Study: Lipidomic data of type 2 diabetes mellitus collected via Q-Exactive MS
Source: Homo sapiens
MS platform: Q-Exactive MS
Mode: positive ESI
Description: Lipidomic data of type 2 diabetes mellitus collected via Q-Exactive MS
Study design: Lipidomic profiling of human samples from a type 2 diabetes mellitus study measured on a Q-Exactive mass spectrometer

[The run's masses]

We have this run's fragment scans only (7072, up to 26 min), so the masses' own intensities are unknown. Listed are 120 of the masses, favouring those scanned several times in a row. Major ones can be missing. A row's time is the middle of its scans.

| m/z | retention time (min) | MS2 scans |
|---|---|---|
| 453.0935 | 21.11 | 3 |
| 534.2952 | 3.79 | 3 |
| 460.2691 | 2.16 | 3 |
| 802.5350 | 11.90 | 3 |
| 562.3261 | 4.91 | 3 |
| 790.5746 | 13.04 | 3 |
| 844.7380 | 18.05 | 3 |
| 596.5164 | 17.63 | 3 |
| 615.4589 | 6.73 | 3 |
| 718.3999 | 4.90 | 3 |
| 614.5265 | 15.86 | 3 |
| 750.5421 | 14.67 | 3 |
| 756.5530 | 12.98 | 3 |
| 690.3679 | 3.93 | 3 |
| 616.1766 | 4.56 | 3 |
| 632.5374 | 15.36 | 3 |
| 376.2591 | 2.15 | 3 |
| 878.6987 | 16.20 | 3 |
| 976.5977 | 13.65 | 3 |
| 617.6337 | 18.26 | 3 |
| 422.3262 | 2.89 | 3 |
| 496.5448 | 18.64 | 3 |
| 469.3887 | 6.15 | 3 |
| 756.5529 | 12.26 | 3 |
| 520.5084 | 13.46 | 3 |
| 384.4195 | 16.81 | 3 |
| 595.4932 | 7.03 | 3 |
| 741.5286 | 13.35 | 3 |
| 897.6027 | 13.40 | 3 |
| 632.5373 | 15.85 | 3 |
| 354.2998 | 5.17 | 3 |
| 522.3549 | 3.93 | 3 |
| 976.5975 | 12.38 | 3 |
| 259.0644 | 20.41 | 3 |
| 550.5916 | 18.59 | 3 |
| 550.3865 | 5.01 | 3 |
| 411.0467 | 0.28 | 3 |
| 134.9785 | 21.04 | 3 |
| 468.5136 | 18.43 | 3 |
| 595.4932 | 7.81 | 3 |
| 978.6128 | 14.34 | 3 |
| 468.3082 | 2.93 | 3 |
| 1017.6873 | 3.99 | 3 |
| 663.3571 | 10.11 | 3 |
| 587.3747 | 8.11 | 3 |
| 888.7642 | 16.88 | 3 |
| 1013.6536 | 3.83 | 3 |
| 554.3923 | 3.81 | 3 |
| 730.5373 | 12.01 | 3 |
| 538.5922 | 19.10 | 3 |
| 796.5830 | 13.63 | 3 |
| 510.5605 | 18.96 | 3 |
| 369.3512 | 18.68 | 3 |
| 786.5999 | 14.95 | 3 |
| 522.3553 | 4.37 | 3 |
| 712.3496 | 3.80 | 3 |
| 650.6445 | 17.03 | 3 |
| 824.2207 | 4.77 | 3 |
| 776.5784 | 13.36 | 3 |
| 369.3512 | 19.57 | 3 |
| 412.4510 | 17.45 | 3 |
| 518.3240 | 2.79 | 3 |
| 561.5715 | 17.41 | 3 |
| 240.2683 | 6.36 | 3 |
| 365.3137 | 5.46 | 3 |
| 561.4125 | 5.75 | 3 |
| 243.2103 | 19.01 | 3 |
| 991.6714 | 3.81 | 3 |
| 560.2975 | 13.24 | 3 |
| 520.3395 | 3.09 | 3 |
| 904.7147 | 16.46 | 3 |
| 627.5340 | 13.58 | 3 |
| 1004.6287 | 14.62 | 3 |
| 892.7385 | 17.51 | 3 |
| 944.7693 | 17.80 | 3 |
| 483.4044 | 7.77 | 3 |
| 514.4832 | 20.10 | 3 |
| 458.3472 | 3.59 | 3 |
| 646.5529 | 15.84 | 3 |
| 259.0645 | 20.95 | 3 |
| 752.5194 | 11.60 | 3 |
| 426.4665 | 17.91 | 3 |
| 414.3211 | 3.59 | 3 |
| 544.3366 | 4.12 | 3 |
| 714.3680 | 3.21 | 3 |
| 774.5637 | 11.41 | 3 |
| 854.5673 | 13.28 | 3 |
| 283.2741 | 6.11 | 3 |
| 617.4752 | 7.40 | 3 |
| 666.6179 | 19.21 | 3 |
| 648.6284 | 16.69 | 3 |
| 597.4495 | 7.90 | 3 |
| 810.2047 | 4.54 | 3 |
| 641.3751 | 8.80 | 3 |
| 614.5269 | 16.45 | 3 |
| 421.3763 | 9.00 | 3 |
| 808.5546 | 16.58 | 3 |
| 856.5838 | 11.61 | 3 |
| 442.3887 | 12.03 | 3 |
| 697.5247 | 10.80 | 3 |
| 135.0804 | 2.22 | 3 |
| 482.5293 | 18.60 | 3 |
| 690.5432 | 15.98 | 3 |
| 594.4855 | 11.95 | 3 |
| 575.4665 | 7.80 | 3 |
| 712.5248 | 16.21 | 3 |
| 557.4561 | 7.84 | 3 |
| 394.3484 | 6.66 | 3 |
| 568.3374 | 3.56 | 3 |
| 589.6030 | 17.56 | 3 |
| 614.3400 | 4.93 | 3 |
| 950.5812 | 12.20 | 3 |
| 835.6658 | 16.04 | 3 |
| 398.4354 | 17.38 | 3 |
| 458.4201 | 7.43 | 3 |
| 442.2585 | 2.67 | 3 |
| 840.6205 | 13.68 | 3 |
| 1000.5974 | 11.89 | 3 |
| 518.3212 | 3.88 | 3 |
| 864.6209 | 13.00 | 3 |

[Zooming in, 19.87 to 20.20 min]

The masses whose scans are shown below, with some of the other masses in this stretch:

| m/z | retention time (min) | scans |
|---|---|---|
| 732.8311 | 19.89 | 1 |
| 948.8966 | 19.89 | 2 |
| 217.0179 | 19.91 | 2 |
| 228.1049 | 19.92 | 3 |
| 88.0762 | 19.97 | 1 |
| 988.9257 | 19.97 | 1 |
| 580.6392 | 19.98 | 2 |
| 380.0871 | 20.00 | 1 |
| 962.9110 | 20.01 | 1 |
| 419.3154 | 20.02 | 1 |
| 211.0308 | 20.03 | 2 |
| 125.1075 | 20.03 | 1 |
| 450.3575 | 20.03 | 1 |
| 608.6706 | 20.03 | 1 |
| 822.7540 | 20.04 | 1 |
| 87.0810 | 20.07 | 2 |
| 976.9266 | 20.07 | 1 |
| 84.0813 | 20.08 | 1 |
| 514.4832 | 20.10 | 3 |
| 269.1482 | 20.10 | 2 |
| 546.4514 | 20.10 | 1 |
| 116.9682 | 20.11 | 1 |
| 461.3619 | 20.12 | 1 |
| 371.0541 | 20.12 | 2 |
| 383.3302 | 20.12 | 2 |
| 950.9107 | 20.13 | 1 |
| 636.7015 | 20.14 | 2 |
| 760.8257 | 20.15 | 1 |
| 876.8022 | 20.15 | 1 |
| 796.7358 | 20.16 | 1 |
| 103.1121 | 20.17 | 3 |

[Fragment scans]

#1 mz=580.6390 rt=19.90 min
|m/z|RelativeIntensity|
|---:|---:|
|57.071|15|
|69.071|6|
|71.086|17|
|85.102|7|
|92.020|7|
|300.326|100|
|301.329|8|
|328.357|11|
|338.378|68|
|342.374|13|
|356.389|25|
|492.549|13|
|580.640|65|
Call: Tentative composition C39H82NO+.

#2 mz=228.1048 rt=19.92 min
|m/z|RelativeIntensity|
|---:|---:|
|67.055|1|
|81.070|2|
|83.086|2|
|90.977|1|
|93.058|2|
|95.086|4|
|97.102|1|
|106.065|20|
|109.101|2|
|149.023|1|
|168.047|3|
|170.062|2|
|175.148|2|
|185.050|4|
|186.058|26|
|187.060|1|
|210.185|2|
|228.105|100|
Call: Tentative composition C11H18NO2S+. The call may need more than this one scan.
Peaks:
  67.055 C5H7+
  81.070 C6H9+
  83.086 C6H11+
  95.086 C7H11+
  97.102 C7H13+
  106.065 C7H8N+
  109.101 C8H13+
  168.047 C8H10NOS+ loss of C3H8O
  186.058 C8H12NO2S+ loss of C3H6
  228.105 C11H18NO2S+ precursor

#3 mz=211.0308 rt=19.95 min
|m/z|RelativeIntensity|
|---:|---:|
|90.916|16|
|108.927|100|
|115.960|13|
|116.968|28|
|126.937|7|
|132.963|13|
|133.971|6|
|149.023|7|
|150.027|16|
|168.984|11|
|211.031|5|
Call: Likely inorganic or metal-containing ion.

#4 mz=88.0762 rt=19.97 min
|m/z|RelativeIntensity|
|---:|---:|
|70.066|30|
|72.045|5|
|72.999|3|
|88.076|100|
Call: The ion is C4H10NO+.
Chance of each structure:
  0.28 Diethanolamine, OCCNCCO as [M+H-H2O]+
  0.05 1,2-dimethylaziridin-2-ol, CN1CC1(C)O as [M+H]+
  0.04 2-(1-Aziridinyl)ethanol, OCCN1CC1 as [M+H]+
  0.63 none of these
Peaks:
  70.066 C4H8N+ loss of H2O
  72.045 C3H6NO+ loss of CH4
  88.076 C4H10NO+ precursor

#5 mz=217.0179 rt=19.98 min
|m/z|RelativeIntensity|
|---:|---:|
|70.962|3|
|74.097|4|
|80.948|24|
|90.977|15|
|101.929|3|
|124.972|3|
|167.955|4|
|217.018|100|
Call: Likely inorganic or metal-containing ion.

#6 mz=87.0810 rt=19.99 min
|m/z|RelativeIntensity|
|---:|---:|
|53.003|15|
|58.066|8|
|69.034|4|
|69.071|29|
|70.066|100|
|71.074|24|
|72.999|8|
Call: Losses from the precursor: H2O to 69.071. By mass alone: 69.071 C5H9+. Formula: undetermined. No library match.

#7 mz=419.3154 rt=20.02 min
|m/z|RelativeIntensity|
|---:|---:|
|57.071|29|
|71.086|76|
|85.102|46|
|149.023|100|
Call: Ion C26H43O4+, likely [M+H]+ of C26H42O4; structure open. Likely class: Benzene and substituted derivatives.
Peaks:
  57.071 C4H9+
  71.086 C5H11+
  85.102 C6H13+
  149.023 C8H5O3+

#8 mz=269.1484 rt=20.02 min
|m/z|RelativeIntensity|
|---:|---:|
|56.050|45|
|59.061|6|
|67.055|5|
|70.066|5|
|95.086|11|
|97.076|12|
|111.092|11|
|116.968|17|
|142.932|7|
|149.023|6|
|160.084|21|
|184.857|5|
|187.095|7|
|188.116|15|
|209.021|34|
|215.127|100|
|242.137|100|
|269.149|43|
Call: Losses from the precursor: HCN to 242.137. By mass alone: 111.092 C6H11N2+, 97.076 C5H9N2+, 95.086 C7H11+, 59.061 C2H7N2+. Formula: undetermined. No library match.

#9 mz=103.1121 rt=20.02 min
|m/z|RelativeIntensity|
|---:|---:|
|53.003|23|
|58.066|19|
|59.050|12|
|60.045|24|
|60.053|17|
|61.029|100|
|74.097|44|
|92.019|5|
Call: By mass alone: 74.097 C4H12N+, 59.050 C3H7O+. Formula: undetermined. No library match.

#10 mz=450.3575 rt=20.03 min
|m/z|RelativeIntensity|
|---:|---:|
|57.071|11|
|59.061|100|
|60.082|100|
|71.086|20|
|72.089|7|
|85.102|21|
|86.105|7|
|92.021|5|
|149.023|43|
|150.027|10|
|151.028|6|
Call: Tentative composition C27H48NO4+. This ion alone may not settle the call.
Peaks:
  57.071 C4H9+
  71.086 C5H11+
  85.102 C6H13+
  149.023 C8H5O3+

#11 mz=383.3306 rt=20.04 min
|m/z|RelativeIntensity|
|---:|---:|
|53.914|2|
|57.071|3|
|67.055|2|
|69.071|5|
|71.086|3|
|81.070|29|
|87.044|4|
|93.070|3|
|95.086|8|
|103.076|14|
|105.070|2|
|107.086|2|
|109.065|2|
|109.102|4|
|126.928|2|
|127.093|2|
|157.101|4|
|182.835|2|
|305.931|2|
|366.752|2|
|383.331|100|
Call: Ion C27H43O+, likely [M+H]+ of C27H42O; structure open. Likely class: Steroids and steroid derivatives.
Chance of each structure for C27H42O [M+H]+:
  0.38 3,5-cholestadien-7-one, CC(C)CCCC(C)C1CCC2C3C(=O)C=C4C=CCCC4(C)C3CCC12C
  0.13 CC(C)CCCC(C)C1CCC2C3=CC=C4CC(=O)CCC4(C)C3CCC21C
  0.06 CC(C)CCCC(C)C1CCC2C3C(C=O)=C4C=CCCC4(C)C3CCC12C
  0.03 CC(C)CCCC(C)C1CCC2C3CC(=O)C4=CC=CCC4(C)C3CCC12C
  0.40 none of these
Peaks:
  57.071 C4H9+
  67.055 C5H7+
  69.071 C5H9+
  71.086 C5H11+
  81.070 C6H9+
  93.070 C7H9+
  95.086 C7H11+
  105.070 C8H9+
  107.086 C8H11+
  109.065 C7H9O+
  109.102 C8H13+
  157.101 C12H13+
  383.331 C27H43O+ precursor

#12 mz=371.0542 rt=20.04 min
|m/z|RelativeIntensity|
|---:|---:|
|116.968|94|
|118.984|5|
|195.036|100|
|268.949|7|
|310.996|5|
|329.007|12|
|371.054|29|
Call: Likely metal adduct ion.

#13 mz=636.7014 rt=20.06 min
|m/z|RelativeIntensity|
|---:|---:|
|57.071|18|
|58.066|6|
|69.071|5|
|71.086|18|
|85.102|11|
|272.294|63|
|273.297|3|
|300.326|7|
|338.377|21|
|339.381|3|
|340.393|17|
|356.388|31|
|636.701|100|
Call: Tentative composition C43H90NO+.

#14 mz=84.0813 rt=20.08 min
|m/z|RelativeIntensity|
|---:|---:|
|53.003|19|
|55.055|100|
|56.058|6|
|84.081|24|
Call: Tentative composition C5H10N+.
Peaks:
  55.055 C4H7+ loss of CH3N
  84.081 C5H10N+ precursor

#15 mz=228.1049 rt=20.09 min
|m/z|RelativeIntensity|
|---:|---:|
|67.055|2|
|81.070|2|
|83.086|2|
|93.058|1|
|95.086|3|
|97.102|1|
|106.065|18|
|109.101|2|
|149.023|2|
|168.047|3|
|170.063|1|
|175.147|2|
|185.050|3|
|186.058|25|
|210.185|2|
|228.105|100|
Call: Tentative composition C11H18NO2S+. The call may need more than this one scan.
Peaks:
  67.055 C5H7+
  81.070 C6H9+
  83.086 C6H11+
  95.086 C7H11+
  97.102 C7H13+
  106.065 C7H8N+
  109.101 C8H13+
  170.063 C8H12NOS+ loss of C3H6O
  185.050 C8H11NO2S+•
  186.058 C8H12NO2S+ loss of C3H6
  228.105 C11H18NO2S+ precursor

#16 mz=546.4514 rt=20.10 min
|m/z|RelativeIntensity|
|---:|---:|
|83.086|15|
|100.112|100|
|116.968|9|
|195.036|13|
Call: Ranked ion formulas (unconfirmed): C34H60NO4+ 0.87. If C34H60NO4+: peaks explained: 100.112 C6H14N+, 83.086 C6H11+. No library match.

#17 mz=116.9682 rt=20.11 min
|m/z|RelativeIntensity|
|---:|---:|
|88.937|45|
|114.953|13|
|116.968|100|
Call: Likely inorganic or metal-containing ion.

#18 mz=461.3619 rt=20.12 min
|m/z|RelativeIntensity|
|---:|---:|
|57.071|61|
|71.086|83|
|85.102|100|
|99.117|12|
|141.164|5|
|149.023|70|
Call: Tentatively CC(C)CCCCCCCCOC(=O)c1ccccc1C(=O)OCCCCCCCC(C)C or a related isomer (C29H48O4, [M+H]+).
Chance of each structure for C29H48O4 [M+H]+:
  0.16 CC(C)CCCCCCCCOC(=O)c1ccccc1C(=O)OCCCCCCCC(C)C
  0.08 1-O-decyl 2-O-undecyl benzene-1,2-dicarboxylate, CCCCCCCCCCCOC(=O)c1ccccc1C(=O)OCCCCCCCCCC
  0.05 CC(C)CCCCCCCCCCOC(=O)c1ccccc1C(=O)OCCCCCC(C)C
  0.04 1-O-decyl 2-O-(9-methyldecyl) benzene-1,2-dicarboxylate, CCCCCCCCCCOC(=O)c1ccccc1C(=O)OCCCCCCCCC(C)C
  0.03 2-O-(8-methylnonyl) 1-O-undecyl benzene-1,2-dicarboxylate, CCCCCCCCCCCOC(=O)c1ccccc1C(=O)OCCCCCCCC(C)C
  0.64 none of these
Peaks:
  57.071 C4H9+
  71.086 C5H11+
  85.102 C6H13+
  99.117 C7H15+
  141.164 C10H21+
  149.023 C8H5O3+

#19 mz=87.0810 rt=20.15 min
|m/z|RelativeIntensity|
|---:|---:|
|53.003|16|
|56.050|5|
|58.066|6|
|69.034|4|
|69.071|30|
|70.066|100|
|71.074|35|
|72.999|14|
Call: Losses from the precursor: H2O to 69.071. By mass alone: 69.071 C5H9+. Formula: undetermined. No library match.

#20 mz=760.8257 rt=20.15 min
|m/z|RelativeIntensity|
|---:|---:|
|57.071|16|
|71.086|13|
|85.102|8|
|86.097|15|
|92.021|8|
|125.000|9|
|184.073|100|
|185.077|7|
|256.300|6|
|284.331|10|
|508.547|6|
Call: By mass alone: 86.097 C5H12N+, 85.102 C6H13+, 71.086 C5H11+. Formula: undetermined. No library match.

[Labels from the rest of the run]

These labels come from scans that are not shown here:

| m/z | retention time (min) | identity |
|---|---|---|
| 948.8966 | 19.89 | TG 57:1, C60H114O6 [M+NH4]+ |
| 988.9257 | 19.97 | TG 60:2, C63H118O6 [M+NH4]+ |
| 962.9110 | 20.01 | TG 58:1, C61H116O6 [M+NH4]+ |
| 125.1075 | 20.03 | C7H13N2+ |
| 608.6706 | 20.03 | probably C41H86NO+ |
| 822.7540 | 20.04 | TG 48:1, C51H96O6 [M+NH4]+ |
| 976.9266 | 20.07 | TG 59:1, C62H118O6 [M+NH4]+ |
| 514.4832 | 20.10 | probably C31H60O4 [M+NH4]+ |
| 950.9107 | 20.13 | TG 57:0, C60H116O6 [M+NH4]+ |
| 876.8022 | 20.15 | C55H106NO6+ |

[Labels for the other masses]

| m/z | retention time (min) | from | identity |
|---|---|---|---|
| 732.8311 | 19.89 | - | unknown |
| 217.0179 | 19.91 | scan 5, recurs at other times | probably an inorganic or metal-containing ion (perhaps background, or a peak's tail) |
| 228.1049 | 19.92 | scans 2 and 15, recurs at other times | tentatively C11H18NO2S+ (perhaps background, or a peak's tail) |
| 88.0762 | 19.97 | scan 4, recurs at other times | C4H10NO+ (perhaps background, or a peak's tail) |
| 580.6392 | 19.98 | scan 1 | tentatively C39H82NO+ |
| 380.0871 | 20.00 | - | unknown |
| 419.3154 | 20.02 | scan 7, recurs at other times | probably C26H42O4 [M+H]+ (perhaps background, or a peak's tail) |
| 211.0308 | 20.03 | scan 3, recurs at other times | probably an inorganic or metal-containing ion (perhaps background, or a peak's tail) |
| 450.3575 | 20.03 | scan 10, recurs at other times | tentatively C27H48NO4+ (perhaps background, or a peak's tail) |
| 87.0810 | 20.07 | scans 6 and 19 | unknown |
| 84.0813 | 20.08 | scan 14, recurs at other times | tentatively C5H10N+ (perhaps background, or a peak's tail) |
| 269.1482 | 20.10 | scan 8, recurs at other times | unknown (perhaps background, or a peak's tail) |
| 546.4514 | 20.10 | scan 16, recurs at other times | unknown (perhaps background, or a peak's tail) |
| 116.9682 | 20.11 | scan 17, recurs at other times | probably an inorganic or metal-containing ion (perhaps background, or a peak's tail) |
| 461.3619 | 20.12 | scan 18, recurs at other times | tentatively CC(C)CCCCCCCCOC(=O)c1ccccc1C(=O)OCCCCCCCC(C)C or an isomer, C29H48O4 [M+H]+, usually a lab contaminant (perhaps background, or a peak's tail) |
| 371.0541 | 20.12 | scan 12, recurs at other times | probably a metal adduct ion (perhaps background, or a peak's tail) |
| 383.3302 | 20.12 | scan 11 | probably C27H42O [M+H]+ |
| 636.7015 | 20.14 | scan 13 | tentatively C43H90NO+ |
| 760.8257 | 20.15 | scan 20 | unknown |
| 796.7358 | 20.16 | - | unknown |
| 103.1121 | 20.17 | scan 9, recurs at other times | unknown (perhaps background, or a peak's tail) |